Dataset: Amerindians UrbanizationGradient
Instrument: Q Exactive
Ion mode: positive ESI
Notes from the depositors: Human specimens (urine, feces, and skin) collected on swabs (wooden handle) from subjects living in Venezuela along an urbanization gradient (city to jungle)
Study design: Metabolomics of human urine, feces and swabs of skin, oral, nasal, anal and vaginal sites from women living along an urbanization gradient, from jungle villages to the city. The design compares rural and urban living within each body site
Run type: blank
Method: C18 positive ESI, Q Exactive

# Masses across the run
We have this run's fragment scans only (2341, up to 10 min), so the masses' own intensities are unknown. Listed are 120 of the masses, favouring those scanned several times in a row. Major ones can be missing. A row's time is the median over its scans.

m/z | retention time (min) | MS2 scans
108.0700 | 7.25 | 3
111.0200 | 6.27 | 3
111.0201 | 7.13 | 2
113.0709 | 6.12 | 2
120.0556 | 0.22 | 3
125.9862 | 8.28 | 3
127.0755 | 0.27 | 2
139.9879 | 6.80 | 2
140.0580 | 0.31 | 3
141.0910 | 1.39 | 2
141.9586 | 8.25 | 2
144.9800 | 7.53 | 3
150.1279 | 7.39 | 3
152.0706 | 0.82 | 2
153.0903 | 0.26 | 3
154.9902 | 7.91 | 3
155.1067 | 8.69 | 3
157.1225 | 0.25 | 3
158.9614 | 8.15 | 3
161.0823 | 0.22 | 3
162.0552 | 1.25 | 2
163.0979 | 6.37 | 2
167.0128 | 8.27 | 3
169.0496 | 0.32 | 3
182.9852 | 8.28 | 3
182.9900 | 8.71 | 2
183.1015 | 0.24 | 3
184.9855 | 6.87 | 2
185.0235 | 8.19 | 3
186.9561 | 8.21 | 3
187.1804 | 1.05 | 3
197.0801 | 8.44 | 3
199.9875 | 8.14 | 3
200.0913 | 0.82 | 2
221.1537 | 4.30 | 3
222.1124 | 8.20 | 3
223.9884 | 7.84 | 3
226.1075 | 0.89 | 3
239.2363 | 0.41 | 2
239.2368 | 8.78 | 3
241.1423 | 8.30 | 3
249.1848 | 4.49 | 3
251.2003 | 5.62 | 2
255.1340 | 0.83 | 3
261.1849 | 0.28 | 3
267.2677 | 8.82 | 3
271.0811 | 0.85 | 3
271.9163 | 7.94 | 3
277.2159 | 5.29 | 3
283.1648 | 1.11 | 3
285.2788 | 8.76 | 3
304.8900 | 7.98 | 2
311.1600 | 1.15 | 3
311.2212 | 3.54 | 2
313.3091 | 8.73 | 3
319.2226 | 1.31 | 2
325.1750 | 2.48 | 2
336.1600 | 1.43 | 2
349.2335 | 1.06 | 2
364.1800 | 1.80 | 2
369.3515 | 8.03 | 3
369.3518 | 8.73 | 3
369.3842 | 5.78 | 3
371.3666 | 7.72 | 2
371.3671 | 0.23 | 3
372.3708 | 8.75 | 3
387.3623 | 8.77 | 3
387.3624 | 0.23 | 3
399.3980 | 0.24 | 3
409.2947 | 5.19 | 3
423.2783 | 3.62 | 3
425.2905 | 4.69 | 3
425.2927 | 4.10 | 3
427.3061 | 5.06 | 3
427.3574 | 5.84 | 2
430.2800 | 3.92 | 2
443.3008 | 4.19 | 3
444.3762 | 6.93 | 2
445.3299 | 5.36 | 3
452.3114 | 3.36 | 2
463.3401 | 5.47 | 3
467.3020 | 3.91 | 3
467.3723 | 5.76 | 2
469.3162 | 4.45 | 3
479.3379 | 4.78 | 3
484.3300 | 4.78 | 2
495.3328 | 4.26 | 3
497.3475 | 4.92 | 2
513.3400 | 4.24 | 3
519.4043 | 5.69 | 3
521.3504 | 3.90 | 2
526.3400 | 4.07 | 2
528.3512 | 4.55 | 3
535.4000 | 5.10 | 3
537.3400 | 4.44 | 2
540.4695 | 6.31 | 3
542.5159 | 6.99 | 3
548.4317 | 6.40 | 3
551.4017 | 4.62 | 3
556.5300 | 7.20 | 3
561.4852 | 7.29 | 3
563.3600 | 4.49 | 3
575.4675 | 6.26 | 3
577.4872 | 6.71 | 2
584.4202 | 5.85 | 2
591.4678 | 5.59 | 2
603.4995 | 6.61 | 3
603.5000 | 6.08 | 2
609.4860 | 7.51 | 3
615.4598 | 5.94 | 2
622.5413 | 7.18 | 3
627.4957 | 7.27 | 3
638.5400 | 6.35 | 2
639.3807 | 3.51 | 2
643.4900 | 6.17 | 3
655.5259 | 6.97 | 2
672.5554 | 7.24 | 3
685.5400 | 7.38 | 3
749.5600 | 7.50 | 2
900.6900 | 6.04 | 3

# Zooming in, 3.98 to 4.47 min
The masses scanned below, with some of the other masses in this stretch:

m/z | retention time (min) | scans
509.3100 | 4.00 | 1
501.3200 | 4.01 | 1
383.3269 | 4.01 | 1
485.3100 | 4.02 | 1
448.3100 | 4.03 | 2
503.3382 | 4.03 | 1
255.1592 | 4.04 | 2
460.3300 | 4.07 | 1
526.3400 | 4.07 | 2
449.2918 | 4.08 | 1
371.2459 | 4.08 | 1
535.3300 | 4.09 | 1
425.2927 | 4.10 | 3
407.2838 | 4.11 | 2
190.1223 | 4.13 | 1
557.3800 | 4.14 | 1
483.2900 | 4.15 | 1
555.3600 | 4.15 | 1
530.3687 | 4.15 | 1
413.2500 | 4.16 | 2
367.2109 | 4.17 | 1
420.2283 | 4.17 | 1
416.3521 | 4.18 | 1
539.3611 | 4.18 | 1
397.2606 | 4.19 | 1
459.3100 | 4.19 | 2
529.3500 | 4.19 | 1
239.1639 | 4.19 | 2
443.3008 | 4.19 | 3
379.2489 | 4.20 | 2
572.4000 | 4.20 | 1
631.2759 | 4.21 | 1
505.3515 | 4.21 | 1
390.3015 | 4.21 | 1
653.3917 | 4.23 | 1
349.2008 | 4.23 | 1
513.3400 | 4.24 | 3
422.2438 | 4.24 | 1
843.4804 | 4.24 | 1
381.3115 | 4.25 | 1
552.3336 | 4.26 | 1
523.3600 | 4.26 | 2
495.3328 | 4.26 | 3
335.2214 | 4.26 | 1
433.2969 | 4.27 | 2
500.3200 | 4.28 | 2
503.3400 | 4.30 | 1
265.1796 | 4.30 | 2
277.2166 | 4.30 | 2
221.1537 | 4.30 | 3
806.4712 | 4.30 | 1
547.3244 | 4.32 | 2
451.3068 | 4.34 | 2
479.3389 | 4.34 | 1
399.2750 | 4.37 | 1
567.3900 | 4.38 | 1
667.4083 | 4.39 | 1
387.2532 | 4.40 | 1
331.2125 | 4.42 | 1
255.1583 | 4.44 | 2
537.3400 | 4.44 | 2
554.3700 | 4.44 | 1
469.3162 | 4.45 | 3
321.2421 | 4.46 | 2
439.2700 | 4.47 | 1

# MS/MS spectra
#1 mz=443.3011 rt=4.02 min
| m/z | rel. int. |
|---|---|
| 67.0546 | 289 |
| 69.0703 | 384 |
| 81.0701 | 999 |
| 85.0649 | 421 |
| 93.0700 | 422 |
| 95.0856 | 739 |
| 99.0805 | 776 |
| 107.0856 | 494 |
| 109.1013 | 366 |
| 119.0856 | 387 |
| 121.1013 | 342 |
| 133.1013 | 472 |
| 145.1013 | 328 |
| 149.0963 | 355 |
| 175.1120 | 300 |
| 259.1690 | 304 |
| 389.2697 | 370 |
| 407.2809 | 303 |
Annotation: Tentative composition C24H43O7+. This ion alone may not settle the call. (p = 0.81).
Fragment ions: 407.2809 C24H39O5+ loss of 2 H2O | 389.2697 C24H37O4+ loss of 3 H2O | 175.1120 C12H15O+ | 149.0963 C10H13O+ | 145.1013 C11H13+ | 119.0856 C9H11+ | 109.1013 C8H13+ | 107.0856 C8H11+ | 99.0805 C6H11O+ | 95.0856 C7H11+ | 93.0700 C7H9+ | 85.0649 C5H9O+ | 81.0701 C6H9+ | 69.0703 C5H9+ | 67.0546 C5H7+

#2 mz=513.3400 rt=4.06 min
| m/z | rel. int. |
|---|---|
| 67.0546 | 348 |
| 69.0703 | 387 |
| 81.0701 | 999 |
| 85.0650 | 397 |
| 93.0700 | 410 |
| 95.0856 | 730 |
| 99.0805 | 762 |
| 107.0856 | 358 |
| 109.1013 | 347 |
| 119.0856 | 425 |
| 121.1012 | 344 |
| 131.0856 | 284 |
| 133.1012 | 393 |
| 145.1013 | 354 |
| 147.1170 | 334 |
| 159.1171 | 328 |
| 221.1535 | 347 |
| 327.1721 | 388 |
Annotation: Tentative composition C28H49O8+. A better scan would help confirm this. (p = 0.83).
Fragment ions: 221.1535 C14H21O2+ | 159.1171 C12H15+ | 145.1013 C11H13+ | 131.0856 C10H11+ | 119.0856 C9H11+ | 109.1013 C8H13+ | 107.0856 C8H11+ | 99.0805 C6H11O+ | 95.0856 C7H11+ | 93.0700 C7H9+ | 85.0650 C5H9O+ | 81.0701 C6H9+ | 69.0703 C5H9+ | 67.0546 C5H7+

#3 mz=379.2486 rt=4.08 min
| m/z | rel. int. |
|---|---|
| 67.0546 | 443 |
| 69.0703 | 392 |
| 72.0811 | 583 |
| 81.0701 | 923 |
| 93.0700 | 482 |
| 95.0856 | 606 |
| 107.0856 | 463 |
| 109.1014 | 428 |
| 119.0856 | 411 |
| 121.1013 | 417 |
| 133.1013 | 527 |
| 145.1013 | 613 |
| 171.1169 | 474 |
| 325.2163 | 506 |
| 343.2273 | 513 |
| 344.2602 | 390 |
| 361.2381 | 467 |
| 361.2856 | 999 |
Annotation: Ion C22H35O5+, likely [M+H]+ of C22H34O5; structure open. (p = 0.78).
Fragment ions: 361.2381 C22H33O4+ loss of H2O | 343.2273 C22H31O3+ loss of 2 H2O | 325.2163 C22H29O2+ loss of 3 H2O | 171.1169 C13H15+ | 145.1013 C11H13+ | 119.0856 C9H11+ | 109.1014 C8H13+ | 107.0856 C8H11+ | 95.0856 C7H11+ | 93.0700 C7H9+ | 81.0701 C6H9+ | 69.0703 C5H9+ | 67.0546 C5H7+

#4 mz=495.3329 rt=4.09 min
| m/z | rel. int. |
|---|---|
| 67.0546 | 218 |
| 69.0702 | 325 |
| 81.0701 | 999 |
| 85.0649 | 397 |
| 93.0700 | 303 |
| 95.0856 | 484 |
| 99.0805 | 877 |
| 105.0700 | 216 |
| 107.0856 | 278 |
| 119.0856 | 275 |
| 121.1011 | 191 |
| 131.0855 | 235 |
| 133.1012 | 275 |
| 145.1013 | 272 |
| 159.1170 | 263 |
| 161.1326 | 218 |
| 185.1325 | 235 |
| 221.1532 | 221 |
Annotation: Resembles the [M+H]+ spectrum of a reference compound (CC(CC(O)C(C)(O)C1CCC2(O)C3=CC(=O)C4CC(O)C(O)CC4(C)C3CCC12C)C(C)(O)CO, m/z 511.3265); the precursor differs by -O. (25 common, 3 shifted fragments) So [M+H]+ of C28H46O7. Treat the relationship as a lead only.
Fragment ions: 159.1170 C12H15+ | 145.1013 C11H13+ | 131.0855 C10H11+ | 119.0856 C9H11+ | 107.0856 C8H11+ | 105.0700 C8H9+ | 99.0805 C6H11O+ | 95.0856 C7H11+ | 93.0700 C7H9+ | 85.0649 C5H9O+ | 81.0701 C6H9+ | 69.0702 C5H9+ | 67.0546 C5H7+

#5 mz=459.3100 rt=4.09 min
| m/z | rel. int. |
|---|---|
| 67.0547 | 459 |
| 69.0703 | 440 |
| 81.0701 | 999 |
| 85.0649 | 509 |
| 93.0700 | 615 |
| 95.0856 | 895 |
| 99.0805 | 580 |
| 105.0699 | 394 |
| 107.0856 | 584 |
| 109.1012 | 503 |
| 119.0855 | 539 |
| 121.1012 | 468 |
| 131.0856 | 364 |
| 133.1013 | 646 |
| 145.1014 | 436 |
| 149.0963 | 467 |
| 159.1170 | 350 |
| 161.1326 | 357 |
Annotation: Elutes with scan 4, and together they fit one molecule, C28H46O7, as [M+H]+ there and [M+H-2H2O]+ here. The ion is then C28H43O5+.
Fragment ions: 161.1326 C12H17+ | 159.1170 C12H15+ | 149.0963 C10H13O+ | 145.1014 C11H13+ | 131.0856 C10H11+ | 119.0855 C9H11+ | 109.1012 C8H13+ | 107.0856 C8H11+ | 105.0699 C8H9+ | 95.0856 C7H11+ | 93.0700 C7H9+ | 81.0701 C6H9+ | 69.0703 C5H9+ | 67.0547 C5H7+

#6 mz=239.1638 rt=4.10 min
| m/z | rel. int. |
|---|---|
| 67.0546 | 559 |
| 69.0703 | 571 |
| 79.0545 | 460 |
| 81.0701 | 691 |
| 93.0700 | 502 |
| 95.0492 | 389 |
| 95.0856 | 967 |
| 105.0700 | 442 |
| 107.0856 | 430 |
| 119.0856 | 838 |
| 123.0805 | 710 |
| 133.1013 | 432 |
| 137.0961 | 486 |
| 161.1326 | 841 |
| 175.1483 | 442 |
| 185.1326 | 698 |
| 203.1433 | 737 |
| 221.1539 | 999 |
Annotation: The ion is C14H23O3+. (p = 1.00).
Fragment ions: 221.1539 C14H21O2+ loss of H2O | 203.1433 C14H19O+ loss of 2 H2O | 185.1326 C14H17+ loss of 3 H2O | 175.1483 C13H19+ loss of CH2O2 + H2O | 161.1326 C12H17+ loss of C2H6O3 | 137.0961 C9H13O+ loss of C5H10O2 | 123.0805 C8H11O+ loss of C6H12O2 | 119.0856 C9H11+ loss of C5H12O3 | 107.0856 C8H11+ loss of C6H12O3 | 105.0700 C8H9+ loss of C6H14O3 | 95.0856 C7H11+ loss of C7H12O3 | 95.0492 C6H7O+ loss of C8H16O2 | 93.0700 C7H9+ loss of C7H14O3 | 81.0701 C6H9+ loss of C8H14O3 | 79.0545 C6H7+ loss of C8H16O3 | 69.0703 C5H9+ loss of C9H14O3 | 67.0546 C5H7+ loss of C9H16O3

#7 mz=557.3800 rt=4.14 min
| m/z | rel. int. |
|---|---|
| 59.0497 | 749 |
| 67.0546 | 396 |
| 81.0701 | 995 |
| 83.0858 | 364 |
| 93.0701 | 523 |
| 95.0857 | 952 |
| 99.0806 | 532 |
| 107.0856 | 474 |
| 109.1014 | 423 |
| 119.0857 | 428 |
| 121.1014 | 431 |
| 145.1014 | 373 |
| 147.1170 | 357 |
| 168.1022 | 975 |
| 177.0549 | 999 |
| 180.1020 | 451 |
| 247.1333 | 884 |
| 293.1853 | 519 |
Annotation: Small ions: 145.1014 C11H13+, 119.0857 C9H11+, 109.1014 C8H13+, 107.0856 C8H11+, 95.0857 C7H11+, 93.0701 C7H9+, 83.0858 C6H11+, 81.0701 C6H9+, 67.0546 C5H7+, 59.0497 C3H7O+. Formula: undetermined. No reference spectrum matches.

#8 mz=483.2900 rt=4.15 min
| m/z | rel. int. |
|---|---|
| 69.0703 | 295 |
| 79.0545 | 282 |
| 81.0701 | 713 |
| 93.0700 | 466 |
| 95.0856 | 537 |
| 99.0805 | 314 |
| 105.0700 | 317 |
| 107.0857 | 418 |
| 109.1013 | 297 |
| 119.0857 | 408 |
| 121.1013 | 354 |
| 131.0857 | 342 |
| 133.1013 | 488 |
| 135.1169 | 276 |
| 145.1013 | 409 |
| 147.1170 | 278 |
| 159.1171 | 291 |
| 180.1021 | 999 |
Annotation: Tentative composition C21H43N2O10+. This ion alone may not settle the call. (p = 0.56).
Fragment ions: 180.1021 C10H14NO2+ | 159.1171 C12H15+ | 145.1013 C11H13+ | 131.0857 C10H11+ | 119.0857 C9H11+ | 109.1013 C8H13+ | 107.0857 C8H11+ | 105.0700 C8H9+ | 99.0805 C6H11O+ | 95.0856 C7H11+ | 93.0700 C7H9+ | 81.0701 C6H9+ | 79.0545 C6H7+ | 69.0703 C5H9+

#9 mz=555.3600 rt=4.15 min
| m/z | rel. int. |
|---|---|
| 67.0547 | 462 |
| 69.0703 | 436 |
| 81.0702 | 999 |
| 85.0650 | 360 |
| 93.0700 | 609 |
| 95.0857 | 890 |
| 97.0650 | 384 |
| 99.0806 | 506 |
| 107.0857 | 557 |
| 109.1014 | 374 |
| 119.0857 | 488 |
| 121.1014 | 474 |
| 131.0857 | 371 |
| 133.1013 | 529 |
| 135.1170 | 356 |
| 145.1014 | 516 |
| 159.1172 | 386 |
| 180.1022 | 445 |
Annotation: Small ions: 159.1172 C12H15+, 145.1014 C11H13+, 131.0857 C10H11+, 119.0857 C9H11+, 109.1014 C8H13+, 107.0857 C8H11+, 95.0857 C7H11+, 93.0700 C7H9+, 81.0702 C6H9+, 69.0703 C5H9+, 67.0547 C5H7+. Formula: undetermined. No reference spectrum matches.

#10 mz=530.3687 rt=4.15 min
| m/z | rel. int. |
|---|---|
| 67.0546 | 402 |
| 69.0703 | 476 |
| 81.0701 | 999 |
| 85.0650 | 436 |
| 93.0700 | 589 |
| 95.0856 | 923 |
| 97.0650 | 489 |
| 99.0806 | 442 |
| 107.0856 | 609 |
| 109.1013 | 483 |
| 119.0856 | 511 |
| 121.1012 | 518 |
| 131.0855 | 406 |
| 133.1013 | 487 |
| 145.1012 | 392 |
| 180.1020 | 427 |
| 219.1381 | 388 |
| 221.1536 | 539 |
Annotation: Tentative composition C28H52NO8+. (p = 0.59).
Fragment ions: 221.1536 C14H21O2+ | 219.1381 C14H19O2+ | 180.1020 C10H14NO2+ | 145.1012 C11H13+ | 131.0855 C10H11+ | 119.0856 C9H11+ | 109.1013 C8H13+ | 107.0856 C8H11+ | 99.0806 C6H11O+ | 97.0650 C6H9O+ | 95.0856 C7H11+ | 93.0700 C7H9+ | 85.0650 C5H9O+ | 81.0701 C6H9+ | 69.0703 C5H9+ | 67.0546 C5H7+

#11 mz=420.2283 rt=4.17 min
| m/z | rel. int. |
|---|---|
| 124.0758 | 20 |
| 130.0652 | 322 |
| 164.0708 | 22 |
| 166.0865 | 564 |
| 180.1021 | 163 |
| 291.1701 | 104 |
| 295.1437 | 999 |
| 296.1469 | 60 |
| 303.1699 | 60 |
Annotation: Tentative composition C25H30N3O3+. (p = 0.61).
Fragment ions: 303.1699 C17H23N2O3+ loss of C8H7N | 295.1437 C18H19N2O2+ loss of C7H11NO | 291.1701 C16H23N2O3+ loss of C9H7N | 180.1021 C10H14NO2+ | 166.0865 C9H12NO2+ | 130.0652 C9H8N+

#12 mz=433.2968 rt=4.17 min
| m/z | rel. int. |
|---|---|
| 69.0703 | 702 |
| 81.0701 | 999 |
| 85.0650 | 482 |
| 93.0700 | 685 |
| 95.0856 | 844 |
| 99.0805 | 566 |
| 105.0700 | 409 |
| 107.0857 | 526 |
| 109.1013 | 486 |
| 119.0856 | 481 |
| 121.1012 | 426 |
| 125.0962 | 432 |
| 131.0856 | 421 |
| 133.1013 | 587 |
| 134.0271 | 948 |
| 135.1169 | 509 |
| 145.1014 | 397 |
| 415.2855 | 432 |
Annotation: The ion is C26H41O5+. (p = 1.00).
Fragment ions: 415.2855 C26H39O4+ loss of H2O | 145.1014 C11H13+ | 131.0856 C10H11+ | 125.0962 C8H13O+ | 119.0856 C9H11+ | 109.1013 C8H13+ | 107.0857 C8H11+ | 105.0700 C8H9+ | 99.0805 C6H11O+ | 95.0856 C7H11+ | 93.0700 C7H9+ | 85.0650 C5H9O+ | 81.0701 C6H9+ | 69.0703 C5H9+

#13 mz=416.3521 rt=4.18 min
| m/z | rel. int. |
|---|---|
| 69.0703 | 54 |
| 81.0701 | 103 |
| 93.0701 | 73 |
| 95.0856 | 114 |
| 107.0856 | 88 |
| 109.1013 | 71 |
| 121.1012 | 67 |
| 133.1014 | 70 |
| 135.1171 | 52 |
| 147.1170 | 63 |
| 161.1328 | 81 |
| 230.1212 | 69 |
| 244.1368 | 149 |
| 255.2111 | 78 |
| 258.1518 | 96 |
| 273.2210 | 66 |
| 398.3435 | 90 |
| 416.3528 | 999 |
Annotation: The ion is C27H46NO2+. (p = 1.00).
Fragment ions: 416.3528 C27H46NO2+ precursor | 398.3435 C27H44NO+ loss of H2O | 273.2210 C19H29O+ loss of C8H17NO | 255.2111 C19H27+ loss of C8H19NO2 | 161.1328 C12H17+ | 109.1013 C8H13+ | 107.0856 C8H11+ | 95.0856 C7H11+ | 93.0701 C7H9+ | 81.0701 C6H9+ | 69.0703 C5H9+

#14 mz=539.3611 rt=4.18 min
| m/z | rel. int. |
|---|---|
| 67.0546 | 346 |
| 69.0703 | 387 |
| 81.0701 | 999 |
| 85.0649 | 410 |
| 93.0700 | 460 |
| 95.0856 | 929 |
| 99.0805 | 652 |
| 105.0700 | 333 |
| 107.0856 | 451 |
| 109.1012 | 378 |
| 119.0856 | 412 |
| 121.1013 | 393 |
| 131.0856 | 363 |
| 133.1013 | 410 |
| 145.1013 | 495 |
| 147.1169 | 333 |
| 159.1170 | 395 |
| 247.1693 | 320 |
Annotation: Small ions: 159.1170 C12H15+, 145.1013 C11H13+, 131.0856 C10H11+, 119.0856 C9H11+, 109.1012 C8H13+, 107.0856 C8H11+, 105.0700 C8H9+, 95.0856 C7H11+, 93.0700 C7H9+, 81.0701 C6H9+, 69.0703 C5H9+, 67.0546 C5H7+. Tentative formulas, best first: C30H51O8+, score 0.10. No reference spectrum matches.

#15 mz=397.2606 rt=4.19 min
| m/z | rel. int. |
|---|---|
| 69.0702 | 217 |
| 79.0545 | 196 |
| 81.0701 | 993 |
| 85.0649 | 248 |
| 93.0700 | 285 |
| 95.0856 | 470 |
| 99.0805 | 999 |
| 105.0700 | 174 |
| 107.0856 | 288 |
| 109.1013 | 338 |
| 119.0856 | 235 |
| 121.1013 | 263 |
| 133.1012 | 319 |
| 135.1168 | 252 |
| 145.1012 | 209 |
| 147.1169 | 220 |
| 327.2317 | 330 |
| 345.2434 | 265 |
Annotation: The ion is C22H37O6+. (p = 0.97).
Fragment ions: 145.1012 C11H13+ | 119.0856 C9H11+ | 109.1013 C8H13+ | 107.0856 C8H11+ | 105.0700 C8H9+ | 99.0805 C6H11O+ | 95.0856 C7H11+ | 93.0700 C7H9+ | 85.0649 C5H9O+ | 81.0701 C6H9+ | 79.0545 C6H7+ | 69.0702 C5H9+

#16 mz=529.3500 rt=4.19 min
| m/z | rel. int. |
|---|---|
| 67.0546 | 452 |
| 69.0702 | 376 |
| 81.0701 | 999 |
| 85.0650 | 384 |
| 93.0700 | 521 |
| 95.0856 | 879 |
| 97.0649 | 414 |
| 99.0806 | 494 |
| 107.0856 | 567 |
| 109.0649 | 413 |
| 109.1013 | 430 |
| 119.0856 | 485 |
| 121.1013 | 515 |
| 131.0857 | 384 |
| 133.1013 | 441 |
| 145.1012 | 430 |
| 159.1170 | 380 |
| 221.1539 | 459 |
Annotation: Formula C32H48O6, ion [M+H]+. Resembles Alisol C monoacetate (O=C1CCC2(C)C(CCC3(C)C2C(O)CC2=C(C(C)CC(OC(C)=O)C4OC4(C)C)C(=O)CC23C)C1(C)C) but not peak for peak; possibly an isomer. Compound class: Prenol lipids.
Fragment ions: 159.1170 C12H15+ | 145.1012 C11H13+ | 131.0857 C10H11+ | 119.0856 C9H11+ | 109.1013 C8H13+ | 109.0649 C7H9O+ | 107.0856 C8H11+ | 95.0856 C7H11+ | 93.0700 C7H9+ | 81.0701 C6H9+ | 69.0702 C5H9+ | 67.0546 C5H7+

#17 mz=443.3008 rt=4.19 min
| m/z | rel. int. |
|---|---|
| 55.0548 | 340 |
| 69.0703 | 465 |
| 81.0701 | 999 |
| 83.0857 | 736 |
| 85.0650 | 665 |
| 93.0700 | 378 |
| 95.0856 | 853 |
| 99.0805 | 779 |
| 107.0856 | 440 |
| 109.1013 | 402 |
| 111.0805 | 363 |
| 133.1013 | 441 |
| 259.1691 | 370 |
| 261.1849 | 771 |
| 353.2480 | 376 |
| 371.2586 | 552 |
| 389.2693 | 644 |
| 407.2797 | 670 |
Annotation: Tentative composition C24H43O7+. A better scan would help confirm this. (p = 0.66).
Fragment ions: 407.2797 C24H39O5+ loss of 2 H2O | 389.2693 C24H37O4+ loss of 3 H2O | 371.2586 C24H35O3+ | 353.2480 C24H33O2+ | 111.0805 C7H11O+ | 109.1013 C8H13+ | 107.0856 C8H11+ | 99.0805 C6H11O+ | 95.0856 C7H11+ | 93.0700 C7H9+ | 85.0650 C5H9O+ | 83.0857 C6H11+ | 81.0701 C6H9+ | 69.0703 C5H9+ | 55.0548 C4H7+

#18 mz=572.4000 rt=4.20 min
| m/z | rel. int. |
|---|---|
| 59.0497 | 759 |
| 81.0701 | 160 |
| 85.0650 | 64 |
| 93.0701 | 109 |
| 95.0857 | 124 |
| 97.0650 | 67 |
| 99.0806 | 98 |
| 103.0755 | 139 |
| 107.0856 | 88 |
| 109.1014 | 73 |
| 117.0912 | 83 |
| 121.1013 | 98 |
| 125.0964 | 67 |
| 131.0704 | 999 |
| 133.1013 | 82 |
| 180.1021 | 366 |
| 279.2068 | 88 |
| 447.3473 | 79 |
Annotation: The ion is C27H58NO11+. A better scan would help confirm this. (p = 0.96).
Fragment ions: 180.1021 C10H14NO2+ | 131.0704 C6H11O3+ | 125.0964 C8H13O+ | 117.0912 C6H13O2+ | 109.1014 C8H13+ | 107.0856 C8H11+ | 103.0755 C5H11O2+ | 99.0806 C6H11O+ | 97.0650 C6H9O+ | 95.0857 C7H11+ | 93.0701 C7H9+ | 85.0650 C5H9O+ | 81.0701 C6H9+ | 59.0497 C3H7O+

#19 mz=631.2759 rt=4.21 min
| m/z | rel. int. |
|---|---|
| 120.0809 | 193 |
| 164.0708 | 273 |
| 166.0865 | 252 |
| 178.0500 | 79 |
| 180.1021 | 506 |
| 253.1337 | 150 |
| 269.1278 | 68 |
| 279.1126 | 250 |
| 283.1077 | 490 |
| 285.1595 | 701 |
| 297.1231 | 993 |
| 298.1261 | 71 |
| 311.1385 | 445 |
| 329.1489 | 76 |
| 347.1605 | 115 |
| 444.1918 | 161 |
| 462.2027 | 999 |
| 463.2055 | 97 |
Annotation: Small ions: 120.0809 C8H10N+. Formula: undetermined. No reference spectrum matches.

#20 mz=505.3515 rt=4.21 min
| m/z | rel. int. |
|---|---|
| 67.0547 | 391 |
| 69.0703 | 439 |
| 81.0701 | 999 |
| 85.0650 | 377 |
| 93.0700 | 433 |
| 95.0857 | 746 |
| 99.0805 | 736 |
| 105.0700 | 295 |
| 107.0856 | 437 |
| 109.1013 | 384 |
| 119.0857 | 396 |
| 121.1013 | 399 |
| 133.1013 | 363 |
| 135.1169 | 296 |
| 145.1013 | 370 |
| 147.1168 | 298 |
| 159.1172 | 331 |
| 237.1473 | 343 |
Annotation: The ion is C30H49O6+. (p = 1.00).
Fragment ions: 237.1473 C14H21O3+ | 159.1172 C12H15+ | 145.1013 C11H13+ | 119.0857 C9H11+ | 109.1013 C8H13+ | 107.0856 C8H11+ | 105.0700 C8H9+ | 99.0805 C6H11O+ | 95.0857 C7H11+ | 93.0700 C7H9+ | 85.0650 C5H9O+ | 81.0701 C6H9+ | 69.0703 C5H9+ | 67.0547 C5H7+

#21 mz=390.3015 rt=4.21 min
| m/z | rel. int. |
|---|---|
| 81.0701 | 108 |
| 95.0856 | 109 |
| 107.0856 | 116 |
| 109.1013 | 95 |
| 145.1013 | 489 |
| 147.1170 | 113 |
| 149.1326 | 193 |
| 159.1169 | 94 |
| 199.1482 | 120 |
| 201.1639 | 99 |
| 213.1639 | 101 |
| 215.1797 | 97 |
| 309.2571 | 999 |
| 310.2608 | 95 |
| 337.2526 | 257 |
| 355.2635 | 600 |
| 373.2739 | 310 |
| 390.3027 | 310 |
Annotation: The ion is C24H40NO3+. (p = 0.98). Likely class: Steroids and steroid derivatives.
Fragment ions: 390.3027 C24H40NO3+ precursor | 373.2739 C24H37O3+ loss of NH3 | 355.2635 C24H35O2+ loss of H2O + NH3 | 337.2526 C24H33O+ loss of 2 H2O + NH3 | 309.2571 C23H33+ | 215.1797 C16H23+ loss of C8H17NO3 | 213.1639 C16H21+ loss of C8H19NO3 | 201.1639 C15H21+ loss of C9H19NO3 | 199.1482 C15H19+ loss of C9H21NO3 | 159.1169 C12H15+ | 149.1326 C11H17+ | 145.1013 C11H13+ | 109.1013 C8H13+ | 107.0856 C8H11+ | 95.0856 C7H11+ | 81.0701 C6H9+
Chance of each structure: CC(CCC(=O)O)C1CCC2C3=CCC4CCCCC4(C)C3CC(=O)C21C as [M+NH4]+ (in silico), p=0.07 | CC(CCC(=O)O)C1CCC2C3CCC4CC(N)CCC4(C)C3CC(=O)C12C as [M+H]+ (in silico), p=0.03 | none of these, p=0.90

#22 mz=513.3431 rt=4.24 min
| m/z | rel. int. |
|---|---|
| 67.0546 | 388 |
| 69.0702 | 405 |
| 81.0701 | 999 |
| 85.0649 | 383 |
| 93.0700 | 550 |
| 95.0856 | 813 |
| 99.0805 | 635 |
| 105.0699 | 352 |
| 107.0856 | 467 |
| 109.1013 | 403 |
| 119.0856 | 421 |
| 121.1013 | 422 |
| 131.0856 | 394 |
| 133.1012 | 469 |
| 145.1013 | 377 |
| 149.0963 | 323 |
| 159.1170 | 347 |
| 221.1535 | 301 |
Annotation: Tentative composition C28H49O8+. A better scan would help confirm this. (p = 0.83).
Fragment ions: 221.1535 C14H21O2+ | 159.1170 C12H15+ | 149.0963 C10H13O+ | 145.1013 C11H13+ | 131.0856 C10H11+ | 119.0856 C9H11+ | 109.1013 C8H13+ | 107.0856 C8H11+ | 105.0699 C8H9+ | 99.0805 C6H11O+ | 95.0856 C7H11+ | 93.0700 C7H9+ | 85.0649 C5H9O+ | 81.0701 C6H9+ | 69.0702 C5H9+ | 67.0546 C5H7+

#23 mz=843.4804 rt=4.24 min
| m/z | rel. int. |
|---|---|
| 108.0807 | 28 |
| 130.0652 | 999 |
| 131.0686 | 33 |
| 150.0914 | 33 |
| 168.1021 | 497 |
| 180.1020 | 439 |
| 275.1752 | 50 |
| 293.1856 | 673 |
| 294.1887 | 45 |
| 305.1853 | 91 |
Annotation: Tentative composition C50H63N6O6+. (p = 0.73). Likely class: Indoles and derivatives.
Fragment ions: 305.1853 C17H25N2O3+ | 293.1856 C16H25N2O3+ | 275.1752 C16H23N2O2+ | 180.1020 C10H14NO2+ | 168.1021 C9H14NO2+ | 130.0652 C9H8N+

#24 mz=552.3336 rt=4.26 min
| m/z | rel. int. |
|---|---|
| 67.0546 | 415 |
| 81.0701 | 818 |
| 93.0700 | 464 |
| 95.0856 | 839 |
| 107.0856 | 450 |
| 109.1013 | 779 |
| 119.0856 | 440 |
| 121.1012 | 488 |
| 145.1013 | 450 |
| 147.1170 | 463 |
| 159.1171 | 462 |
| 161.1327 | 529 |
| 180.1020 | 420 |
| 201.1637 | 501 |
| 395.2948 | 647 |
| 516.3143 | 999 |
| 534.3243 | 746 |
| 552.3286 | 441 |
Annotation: The ion is C30H50NO6S+. A better scan would help confirm this. (p = 0.91).
Fragment ions: 534.3243 C30H48NO5S+ loss of H2O | 516.3143 C30H46NO4S+ loss of 2 H2O | 395.2948 C27H39O2+ | 201.1637 C15H21+ | 180.1020 C10H14NO2+ | 161.1327 C12H17+ | 159.1171 C12H15+ | 145.1013 C11H13+ | 119.0856 C9H11+ | 109.1013 C8H13+ | 107.0856 C8H11+ | 95.0856 C7H11+ | 93.0700 C7H9+ | 81.0701 C6H9+ | 67.0546 C5H7+

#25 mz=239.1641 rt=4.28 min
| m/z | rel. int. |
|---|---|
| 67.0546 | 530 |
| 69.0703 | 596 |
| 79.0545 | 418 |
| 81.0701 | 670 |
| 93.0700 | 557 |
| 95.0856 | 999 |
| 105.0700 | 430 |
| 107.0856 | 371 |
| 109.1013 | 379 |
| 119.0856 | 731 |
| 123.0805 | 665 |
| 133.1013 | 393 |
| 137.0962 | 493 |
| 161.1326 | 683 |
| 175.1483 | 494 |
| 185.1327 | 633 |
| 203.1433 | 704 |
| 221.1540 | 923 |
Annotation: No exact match. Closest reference: 1-methyl-4-(6-methylhept-5-en-2-yl)-2,3-dioxabicyclo[2.2.2]oct-5-ene, CC(C)=CCCC(C)C12C=CC(C)(CC1)OO2 ([M+H]+ 237.1849), shifted by +1.9793 (+O -CH2). (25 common, 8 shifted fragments) That gives C14H22O3 ([M+H]+). The link is tentative.
Fragment ions: 221.1540 C14H21O2+ loss of H2O | 203.1433 C14H19O+ loss of 2 H2O | 175.1483 C13H19+ loss of CH2O2 + H2O | 161.1326 C12H17+ loss of C2H6O3 | 137.0962 C9H13O+ loss of C5H10O2 | 123.0805 C8H11O+ loss of C6H12O2 | 119.0856 C9H11+ loss of C5H12O3 | 109.1013 C8H13+ loss of C6H10O3 | 107.0856 C8H11+ loss of C6H12O3 | 105.0700 C8H9+ loss of C6H14O3 | 95.0856 C7H11+ loss of C7H12O3 | 93.0700 C7H9+ loss of C7H14O3 | 81.0701 C6H9+ loss of C8H14O3 | 79.0545 C6H7+ loss of C8H16O3 | 69.0703 C5H9+ loss of C9H14O3 | 67.0546 C5H7+ loss of C9H16O3

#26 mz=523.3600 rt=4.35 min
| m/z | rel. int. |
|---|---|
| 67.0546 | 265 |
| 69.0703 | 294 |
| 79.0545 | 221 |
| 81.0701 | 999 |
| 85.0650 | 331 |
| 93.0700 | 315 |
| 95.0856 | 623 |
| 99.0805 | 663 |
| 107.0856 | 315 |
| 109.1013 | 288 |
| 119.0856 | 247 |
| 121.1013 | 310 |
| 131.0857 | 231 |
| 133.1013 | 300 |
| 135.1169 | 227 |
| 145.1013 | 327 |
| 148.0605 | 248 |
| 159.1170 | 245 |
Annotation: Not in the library, but it fragments like 2alpha,3beta,12alpha,21,24(R),25-Hexahydroxylanost-8-ene (CC(C)(O)C(O)CCC(CO)C1CCC2(C)C3=C(CC(O)C12C)C1(C)CC(O)C(O)C(C)(C)C1CC3) offset by +13.9793 = +O -H2. 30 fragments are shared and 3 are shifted. So [M+H]+ of C30H50O7. The formula is firmer than the structure.
Fragment ions: 159.1170 C12H15+ | 145.1013 C11H13+ | 131.0857 C10H11+ | 119.0856 C9H11+ | 109.1013 C8H13+ | 107.0856 C8H11+ | 95.0856 C7H11+ | 93.0700 C7H9+ | 85.0650 C5H9O+ | 81.0701 C6H9+ | 79.0545 C6H7+ | 69.0703 C5H9+ | 67.0546 C5H7+

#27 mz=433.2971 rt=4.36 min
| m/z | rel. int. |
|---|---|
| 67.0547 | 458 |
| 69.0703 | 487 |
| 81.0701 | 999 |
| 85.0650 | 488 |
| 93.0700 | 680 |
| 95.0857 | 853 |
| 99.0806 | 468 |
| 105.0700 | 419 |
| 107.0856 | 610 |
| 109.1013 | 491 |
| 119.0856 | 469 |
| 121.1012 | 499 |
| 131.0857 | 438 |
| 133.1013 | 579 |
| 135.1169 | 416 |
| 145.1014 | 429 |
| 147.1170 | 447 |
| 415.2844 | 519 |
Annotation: The ion is C26H41O5+. (p = 1.00).
Fragment ions: 415.2844 C26H39O4+ loss of H2O | 145.1014 C11H13+ | 131.0857 C10H11+ | 119.0856 C9H11+ | 109.1013 C8H13+ | 107.0856 C8H11+ | 105.0700 C8H9+ | 99.0806 C6H11O+ | 95.0857 C7H11+ | 93.0700 C7H9+ | 85.0650 C5H9O+ | 81.0701 C6H9+ | 69.0703 C5H9+ | 67.0547 C5H7+

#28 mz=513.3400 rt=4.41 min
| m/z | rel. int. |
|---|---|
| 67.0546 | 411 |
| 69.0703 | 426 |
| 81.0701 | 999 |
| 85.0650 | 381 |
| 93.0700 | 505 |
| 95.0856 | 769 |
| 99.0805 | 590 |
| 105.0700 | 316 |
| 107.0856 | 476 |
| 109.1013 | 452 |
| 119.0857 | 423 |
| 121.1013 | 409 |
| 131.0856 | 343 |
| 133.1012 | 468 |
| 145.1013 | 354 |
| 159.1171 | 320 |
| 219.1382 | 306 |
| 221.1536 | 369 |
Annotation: Tentative composition C28H49O8+. A better scan would help confirm this. (p = 0.88).
Fragment ions: 221.1536 C14H21O2+ | 219.1382 C14H19O2+ | 159.1171 C12H15+ | 145.1013 C11H13+ | 131.0856 C10H11+ | 119.0857 C9H11+ | 109.1013 C8H13+ | 107.0856 C8H11+ | 105.0700 C8H9+ | 99.0805 C6H11O+ | 95.0856 C7H11+ | 93.0700 C7H9+ | 85.0650 C5H9O+ | 81.0701 C6H9+ | 69.0703 C5H9+ | 67.0546 C5H7+

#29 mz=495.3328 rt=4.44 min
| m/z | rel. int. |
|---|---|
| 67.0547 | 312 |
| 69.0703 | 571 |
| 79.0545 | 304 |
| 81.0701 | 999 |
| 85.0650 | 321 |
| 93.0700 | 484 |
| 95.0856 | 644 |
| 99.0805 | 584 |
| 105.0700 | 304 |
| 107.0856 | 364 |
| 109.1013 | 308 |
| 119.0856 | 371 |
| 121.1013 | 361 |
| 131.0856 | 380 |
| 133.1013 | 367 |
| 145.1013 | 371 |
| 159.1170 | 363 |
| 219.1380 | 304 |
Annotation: The ion is C28H47O7+. (p = 0.99).
Fragment ions: 219.1380 C14H19O2+ | 159.1170 C12H15+ | 145.1013 C11H13+ | 131.0856 C10H11+ | 119.0856 C9H11+ | 109.1013 C8H13+ | 107.0856 C8H11+ | 105.0700 C8H9+ | 99.0805 C6H11O+ | 95.0856 C7H11+ | 93.0700 C7H9+ | 85.0650 C5H9O+ | 81.0701 C6H9+ | 79.0545 C6H7+ | 69.0703 C5H9+ | 67.0547 C5H7+
Chance of each structure for C28H46O7 [M+H]+: Pladienolide A, CCC(O)C(C)C1OC1CC(C)C=CC=C(C)C1OC(=O)CC(O)CCC(C)(O)C(O)C=CC1C, p=0.10 | CCC(O)C(C)C1OC1CC(C)C=CC=CC1OC(=O)C(C)C(O)CCC(C)(O)C(O)C=CC1C, p=0.07 | CCC(O)C(C)C1OC1CC(C)(O)C=CC=C(C)C1OC(=O)CC(O)CCC(C)(O)CC=CC1C, p=0.04 | CCC(O)C(C)C1OC1CC(C)C=CC=C(C)C1OC(=O)CC(O)CCC(C)(O)CCC(=O)C1C, p=0.03 | none of these, p=0.76

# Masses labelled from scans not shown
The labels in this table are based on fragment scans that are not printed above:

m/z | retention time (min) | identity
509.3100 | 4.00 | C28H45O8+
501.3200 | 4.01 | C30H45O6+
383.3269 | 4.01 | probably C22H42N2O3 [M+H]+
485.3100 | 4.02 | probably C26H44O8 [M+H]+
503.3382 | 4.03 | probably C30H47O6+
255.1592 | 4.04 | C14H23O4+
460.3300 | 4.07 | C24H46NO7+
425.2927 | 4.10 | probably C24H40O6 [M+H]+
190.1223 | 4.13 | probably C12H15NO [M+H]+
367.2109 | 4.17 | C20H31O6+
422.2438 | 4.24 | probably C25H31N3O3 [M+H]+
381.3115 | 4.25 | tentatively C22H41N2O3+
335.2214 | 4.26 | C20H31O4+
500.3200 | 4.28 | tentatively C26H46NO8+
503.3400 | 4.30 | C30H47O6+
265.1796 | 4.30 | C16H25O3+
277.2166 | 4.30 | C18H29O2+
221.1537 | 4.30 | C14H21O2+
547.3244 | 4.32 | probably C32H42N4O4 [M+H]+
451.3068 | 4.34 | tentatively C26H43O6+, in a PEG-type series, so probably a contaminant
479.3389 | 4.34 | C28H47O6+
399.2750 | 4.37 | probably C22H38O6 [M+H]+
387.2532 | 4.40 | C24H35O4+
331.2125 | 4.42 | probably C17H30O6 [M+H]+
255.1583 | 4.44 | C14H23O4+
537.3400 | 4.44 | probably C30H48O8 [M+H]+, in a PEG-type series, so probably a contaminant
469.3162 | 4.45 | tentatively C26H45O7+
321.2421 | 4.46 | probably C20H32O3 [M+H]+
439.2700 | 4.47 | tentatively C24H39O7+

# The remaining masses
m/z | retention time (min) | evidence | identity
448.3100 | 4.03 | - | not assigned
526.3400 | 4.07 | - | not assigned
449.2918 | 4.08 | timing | probably [M+H-2H2O]+ of the molecule that gives 485.3100 (C26H44O8)
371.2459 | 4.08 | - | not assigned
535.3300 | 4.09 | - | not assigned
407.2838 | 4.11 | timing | probably [M+H-H2O]+ of the molecule that gives 425.2927 (C24H40O6)
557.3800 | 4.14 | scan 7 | not assigned
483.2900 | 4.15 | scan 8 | tentatively C21H43N2O10+
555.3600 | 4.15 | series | likely a PEG-type polymer or detergent, one of a series 44.026 Da apart in neutral mass
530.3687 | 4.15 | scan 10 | tentatively C28H52NO8+
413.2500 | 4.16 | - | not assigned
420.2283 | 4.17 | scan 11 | tentatively C25H30N3O3+
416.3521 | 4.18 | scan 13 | C27H46NO2+
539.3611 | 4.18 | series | likely a PEG-type polymer or detergent, one of a series 44.026 Da apart in neutral mass
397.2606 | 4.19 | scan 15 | C22H37O6+
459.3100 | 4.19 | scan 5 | C28H43O5+
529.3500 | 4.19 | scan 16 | tentatively Alisol C monoacetate or an isomer, C32H48O6 [M+H]+
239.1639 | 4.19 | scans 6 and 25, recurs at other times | probably C14H22O3 [M+H]+ (perhaps background, or a peak's tail)
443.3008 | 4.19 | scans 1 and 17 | tentatively C24H43O7+
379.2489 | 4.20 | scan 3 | probably C22H34O5 [M+H]+
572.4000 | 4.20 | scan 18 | probably C27H58NO11+
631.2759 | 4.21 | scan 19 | not assigned
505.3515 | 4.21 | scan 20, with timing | probably [M+H-H2O]+ of the molecule that gives 523.3600 (C30H50O7)
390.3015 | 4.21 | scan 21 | C24H40NO3+
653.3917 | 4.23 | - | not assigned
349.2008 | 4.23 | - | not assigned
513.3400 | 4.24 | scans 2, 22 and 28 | tentatively C28H49O8+
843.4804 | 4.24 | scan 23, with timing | probably [2M+H]+ of the molecule that gives 422.2438 (C25H31N3O3)
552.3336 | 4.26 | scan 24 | probably C30H50NO6S+
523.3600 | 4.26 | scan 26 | probably C30H50O7 [M+H]+
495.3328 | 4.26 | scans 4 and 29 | probably C28H46O7 [M+H]+, in a PEG-type series, so probably a contaminant
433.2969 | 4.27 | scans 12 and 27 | C26H41O5+
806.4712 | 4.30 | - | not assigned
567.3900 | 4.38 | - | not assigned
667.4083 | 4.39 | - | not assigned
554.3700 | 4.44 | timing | probably [M+NH4]+ of the molecule that gives 537.3400 (C30H48O8), in a PEG-type series, so probably a contaminant

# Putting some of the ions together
- At 4.02 min, 2 masses probably come from one molecule, C26H44O8: 485.3100 [M+H]+ and 449.2918 [M+H-2H2O]+.
- At 4.10 min, 2 masses probably come from one molecule, C24H40O6: 425.2927 [M+H]+ and 407.2838 [M+H-H2O]+.
- At 4.24 min, 2 masses probably come from one molecule, C25H31N3O3: 422.2438 [M+H]+ and 843.4804 [2M+H]+.
- At 4.26 min, 2 masses probably come from one molecule, C30H50O7: 523.3600 [M+H]+ and 505.3515 [M+H-H2O]+.
- At 4.44 min, 2 masses probably come from one molecule, C30H48O8, in a PEG-type series, so probably a contaminant: 537.3400 [M+H]+ and 554.3700 [M+NH4]+.